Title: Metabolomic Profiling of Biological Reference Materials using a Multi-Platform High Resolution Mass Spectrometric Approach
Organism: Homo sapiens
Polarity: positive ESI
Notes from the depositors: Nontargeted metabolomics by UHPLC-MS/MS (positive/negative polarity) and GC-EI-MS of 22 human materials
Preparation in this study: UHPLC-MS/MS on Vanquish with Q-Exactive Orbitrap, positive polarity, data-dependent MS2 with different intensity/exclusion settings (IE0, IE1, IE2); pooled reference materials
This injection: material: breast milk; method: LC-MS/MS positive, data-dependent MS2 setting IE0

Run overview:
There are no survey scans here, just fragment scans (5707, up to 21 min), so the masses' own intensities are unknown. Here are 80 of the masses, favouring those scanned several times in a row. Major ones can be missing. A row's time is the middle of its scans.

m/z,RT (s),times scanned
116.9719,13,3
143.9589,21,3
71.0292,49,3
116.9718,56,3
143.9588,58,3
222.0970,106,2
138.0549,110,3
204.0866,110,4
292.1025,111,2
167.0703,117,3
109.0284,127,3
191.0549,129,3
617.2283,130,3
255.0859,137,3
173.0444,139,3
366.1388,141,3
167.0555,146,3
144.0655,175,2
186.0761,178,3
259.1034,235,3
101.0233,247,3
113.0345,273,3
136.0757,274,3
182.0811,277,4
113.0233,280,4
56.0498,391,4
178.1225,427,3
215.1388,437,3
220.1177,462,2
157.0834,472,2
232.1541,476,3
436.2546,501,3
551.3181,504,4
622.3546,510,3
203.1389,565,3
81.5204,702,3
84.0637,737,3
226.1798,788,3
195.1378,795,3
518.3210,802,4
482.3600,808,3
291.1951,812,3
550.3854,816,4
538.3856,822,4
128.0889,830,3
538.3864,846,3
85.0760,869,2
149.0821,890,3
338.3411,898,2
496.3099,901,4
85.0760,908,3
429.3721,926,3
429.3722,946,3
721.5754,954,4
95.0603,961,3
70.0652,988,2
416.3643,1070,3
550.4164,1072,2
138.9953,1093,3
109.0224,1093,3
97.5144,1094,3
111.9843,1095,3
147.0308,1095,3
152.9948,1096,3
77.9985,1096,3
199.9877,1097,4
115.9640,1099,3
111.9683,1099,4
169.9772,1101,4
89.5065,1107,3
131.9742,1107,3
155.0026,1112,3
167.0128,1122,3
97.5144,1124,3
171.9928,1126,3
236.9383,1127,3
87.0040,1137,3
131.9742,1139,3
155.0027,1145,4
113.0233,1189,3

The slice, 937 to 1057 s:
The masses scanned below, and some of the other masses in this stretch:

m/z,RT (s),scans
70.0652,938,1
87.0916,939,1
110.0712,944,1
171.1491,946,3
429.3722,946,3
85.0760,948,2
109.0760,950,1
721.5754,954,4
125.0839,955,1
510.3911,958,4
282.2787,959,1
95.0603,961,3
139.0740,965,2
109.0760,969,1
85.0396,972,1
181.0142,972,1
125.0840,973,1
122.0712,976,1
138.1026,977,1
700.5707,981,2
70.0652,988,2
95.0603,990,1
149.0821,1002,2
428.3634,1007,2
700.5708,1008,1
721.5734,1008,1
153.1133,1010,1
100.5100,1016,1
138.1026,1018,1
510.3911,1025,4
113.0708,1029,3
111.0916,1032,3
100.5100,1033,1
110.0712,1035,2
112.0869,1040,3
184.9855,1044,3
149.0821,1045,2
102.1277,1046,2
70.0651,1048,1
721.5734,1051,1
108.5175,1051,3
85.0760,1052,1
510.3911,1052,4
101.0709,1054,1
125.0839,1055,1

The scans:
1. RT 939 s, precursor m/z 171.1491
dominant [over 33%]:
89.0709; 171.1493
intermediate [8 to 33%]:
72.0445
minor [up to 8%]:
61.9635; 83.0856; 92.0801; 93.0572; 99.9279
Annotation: C9H19N2O+; most likely C9H18N2O as [M+H]+. No structure assigned. Estimated probability 0.88.
Fragment ions:
- 171.1493 C9H19N2O+ (precursor)
- 89.0709 C3H9N2O+
- 83.0856 C6H11+
- 72.0445 C3H6NO+
Ranked candidates for C9H18N2O [M+H]+:
- 3-Cyclohexyl-1,1-dimethylurea, CN(C)C(=O)NC1CCCCC1: 0.27
- none of these: 0.73

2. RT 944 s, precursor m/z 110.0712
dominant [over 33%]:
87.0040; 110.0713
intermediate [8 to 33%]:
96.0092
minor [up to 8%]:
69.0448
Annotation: Tentative composition C5H8N3+. This scan alone may not settle the call. Some main peaks are unassigned, so the spectrum may be mixed.

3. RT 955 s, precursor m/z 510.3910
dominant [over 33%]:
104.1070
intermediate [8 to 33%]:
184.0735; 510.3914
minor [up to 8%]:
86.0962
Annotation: Probably LPC O-18:0, C26H56NO6P, as [M+H]+. Estimated probability 0.75.
Fragment ions:
- 510.3914 C26H57NO6P+ (precursor)
- 184.0735 C5H15NO4P+
- 104.1070 C5H14NO+
- 86.0962 C5H12N+

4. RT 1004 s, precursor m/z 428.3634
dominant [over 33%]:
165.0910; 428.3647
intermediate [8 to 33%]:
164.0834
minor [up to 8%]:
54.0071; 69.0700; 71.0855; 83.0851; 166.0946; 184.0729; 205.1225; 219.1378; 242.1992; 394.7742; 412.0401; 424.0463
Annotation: By mass alone: 83.0851 C6H11+, 71.0855 C5H11+, 69.0700 C5H9+. No confident formula. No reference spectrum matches.

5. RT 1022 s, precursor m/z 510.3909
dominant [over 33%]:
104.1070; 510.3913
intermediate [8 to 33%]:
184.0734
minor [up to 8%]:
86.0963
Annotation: Probably LPC O-18:0, C26H56NO6P, as [M+H]+. Estimated probability 0.76.
Fragment ions:
- 510.3913 C26H57NO6P+ (precursor)
- 184.0734 C5H15NO4P+
- 104.1070 C5H14NO+
- 86.0963 C5H12N+

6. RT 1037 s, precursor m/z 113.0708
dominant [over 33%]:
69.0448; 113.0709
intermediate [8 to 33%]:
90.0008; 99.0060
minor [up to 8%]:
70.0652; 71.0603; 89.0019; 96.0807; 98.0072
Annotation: C5H9N2O+; most likely C5H8N2O as [M+H]+. No structure assigned.

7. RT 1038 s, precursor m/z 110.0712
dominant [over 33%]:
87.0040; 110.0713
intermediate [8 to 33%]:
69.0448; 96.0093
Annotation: Tentative composition C5H8N3+. This scan alone may not settle the call. Some main peaks are unassigned, so the spectrum may be mixed.

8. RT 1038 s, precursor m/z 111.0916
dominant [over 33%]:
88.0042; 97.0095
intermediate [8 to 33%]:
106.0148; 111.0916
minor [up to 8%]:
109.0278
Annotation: Composition C6H11N2+; not identified further. Possibly formed in the source. Some main peaks are unassigned, so the spectrum may be mixed.

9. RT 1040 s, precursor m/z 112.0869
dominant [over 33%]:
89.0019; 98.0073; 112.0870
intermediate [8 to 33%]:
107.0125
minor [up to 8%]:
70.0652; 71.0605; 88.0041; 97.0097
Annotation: C5H10N3+; most likely C5H9N3 as [M+H]+. No structure assigned. Some main peaks are unassigned, so the spectrum may be mixed.

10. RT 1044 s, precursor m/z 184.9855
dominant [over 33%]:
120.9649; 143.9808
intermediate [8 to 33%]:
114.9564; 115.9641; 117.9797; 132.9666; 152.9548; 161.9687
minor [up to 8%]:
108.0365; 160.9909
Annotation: Reads as inorganic or metal-containing ion. Estimated probability 0.80.

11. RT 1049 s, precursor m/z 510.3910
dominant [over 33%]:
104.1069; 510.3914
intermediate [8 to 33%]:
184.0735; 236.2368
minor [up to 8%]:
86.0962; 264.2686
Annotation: Probably LPC O-18:0, C26H56NO6P, as [M+H]+. Estimated probability 0.74.
Fragment ions:
- 510.3914 C26H57NO6P+ (precursor)
- 264.2686 C18H34N+
- 236.2368 C16H30N+
- 184.0735 C5H15NO4P+
- 104.1069 C5H14NO+
- 86.0962 C5H12N+

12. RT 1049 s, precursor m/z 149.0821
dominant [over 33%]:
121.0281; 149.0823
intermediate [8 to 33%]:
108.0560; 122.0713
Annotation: Composition C7H9N4+; not identified further.

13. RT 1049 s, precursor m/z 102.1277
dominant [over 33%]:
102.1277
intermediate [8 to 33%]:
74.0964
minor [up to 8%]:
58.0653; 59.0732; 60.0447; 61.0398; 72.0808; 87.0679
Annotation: Likely Triethylamine, CCN(CC)CC (C6H15N, [M+H]+). Estimated probability 0.78. Class: Organonitrogen compounds.
Fragment ions:
- 102.1277 C6H16N+ (precursor)
- 74.0964 C4H12N+
- 72.0808 C4H10N+
- 58.0653 C3H8N+
Ranked candidates for C6H15N [M+H]+:
- Triethylamine, CCN(CC)CC: 0.78
- none of these: 0.22

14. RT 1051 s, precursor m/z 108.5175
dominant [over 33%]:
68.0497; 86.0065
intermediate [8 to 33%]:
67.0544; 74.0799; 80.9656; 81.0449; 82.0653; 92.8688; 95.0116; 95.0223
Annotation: No confident formula. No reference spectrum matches.

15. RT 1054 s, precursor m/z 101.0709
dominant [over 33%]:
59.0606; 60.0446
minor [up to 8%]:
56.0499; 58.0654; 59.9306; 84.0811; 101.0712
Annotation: Tentative composition C4H9N2O+. Estimated probability 0.88.
Fragment ions:
- 101.0712 C4H9N2O+ (precursor)
- 60.0446 C2H6NO+
- 59.0606 C2H7N2+
- 58.0654 C3H8N+
- 56.0499 C3H6N+

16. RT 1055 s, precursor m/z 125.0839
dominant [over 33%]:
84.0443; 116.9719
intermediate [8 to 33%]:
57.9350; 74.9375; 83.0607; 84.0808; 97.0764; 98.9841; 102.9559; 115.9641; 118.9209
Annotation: By mass alone: 97.0764 C5H9N2+, 84.0808 C5H10N+, 84.0443 C4H6NO+, 83.0607 C4H7N2+. Often a marker: 84.0808 (lysine or pipecolate immonium), 84.0443 (glutamate or glutamine fragment); isomers are possible. No confident formula. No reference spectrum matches.

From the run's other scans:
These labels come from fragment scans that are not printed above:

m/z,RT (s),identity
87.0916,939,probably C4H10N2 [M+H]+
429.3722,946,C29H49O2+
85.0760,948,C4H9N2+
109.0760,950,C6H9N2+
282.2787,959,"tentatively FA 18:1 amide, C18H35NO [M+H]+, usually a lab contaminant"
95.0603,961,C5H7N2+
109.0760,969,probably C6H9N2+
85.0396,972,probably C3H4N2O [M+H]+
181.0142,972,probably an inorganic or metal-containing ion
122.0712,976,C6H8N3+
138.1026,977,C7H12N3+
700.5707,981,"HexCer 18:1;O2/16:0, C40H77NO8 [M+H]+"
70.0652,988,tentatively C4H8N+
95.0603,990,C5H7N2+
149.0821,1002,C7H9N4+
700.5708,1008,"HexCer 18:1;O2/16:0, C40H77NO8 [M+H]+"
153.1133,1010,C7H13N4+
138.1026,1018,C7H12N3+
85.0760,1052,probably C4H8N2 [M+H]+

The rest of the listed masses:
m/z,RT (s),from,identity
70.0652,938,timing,probably [M+H-NH3]+ of the molecule that gives 87.0916 (C4H10N2)
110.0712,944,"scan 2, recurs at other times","tentatively C5H8N3+ (the spectrum may be mixed) (perhaps background, or a peak's tail)"
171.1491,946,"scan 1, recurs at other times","probably C9H18N2O [M+H]+ (perhaps background, or a peak's tail)"
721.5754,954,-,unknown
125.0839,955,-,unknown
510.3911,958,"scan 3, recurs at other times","likely LPC O-18:0, C26H56NO6P [M+H]+ (perhaps background, or a peak's tail)"
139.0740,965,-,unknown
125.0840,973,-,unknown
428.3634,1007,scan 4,unknown
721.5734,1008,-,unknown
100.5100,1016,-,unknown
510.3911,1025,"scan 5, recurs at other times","likely LPC O-18:0, C26H56NO6P [M+H]+ (perhaps background, or a peak's tail)"
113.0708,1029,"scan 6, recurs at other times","probably C5H8N2O [M+H]+ (perhaps background, or a peak's tail)"
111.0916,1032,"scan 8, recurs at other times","probably C6H11N2+ (the spectrum may be mixed) (perhaps background, or a peak's tail)"
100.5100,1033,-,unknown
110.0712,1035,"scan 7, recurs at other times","tentatively C5H8N3+ (the spectrum may be mixed) (perhaps background, or a peak's tail)"
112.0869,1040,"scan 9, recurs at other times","probably C5H9N3 [M+H]+ (the spectrum may be mixed) (perhaps background, or a peak's tail)"
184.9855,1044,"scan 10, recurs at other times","probably an inorganic or metal-containing ion (perhaps background, or a peak's tail)"
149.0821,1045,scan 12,probably C7H9N4+
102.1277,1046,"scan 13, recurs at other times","likely Triethylamine, C6H15N [M+H]+, usually a lab contaminant (perhaps background, or a peak's tail)"
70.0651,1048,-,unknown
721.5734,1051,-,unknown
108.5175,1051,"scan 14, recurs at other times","unknown (perhaps background, or a peak's tail)"
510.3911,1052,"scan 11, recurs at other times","likely LPC O-18:0, C26H56NO6P [M+H]+ (perhaps background, or a peak's tail)"
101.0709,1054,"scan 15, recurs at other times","tentatively C4H9N2O+ (perhaps background, or a peak's tail)"
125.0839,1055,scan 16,unknown

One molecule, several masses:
- At 939 s, 2 masses probably come from one molecule, C4H10N2: 87.0916 [M+H]+ and 70.0652 [M+H-NH3]+.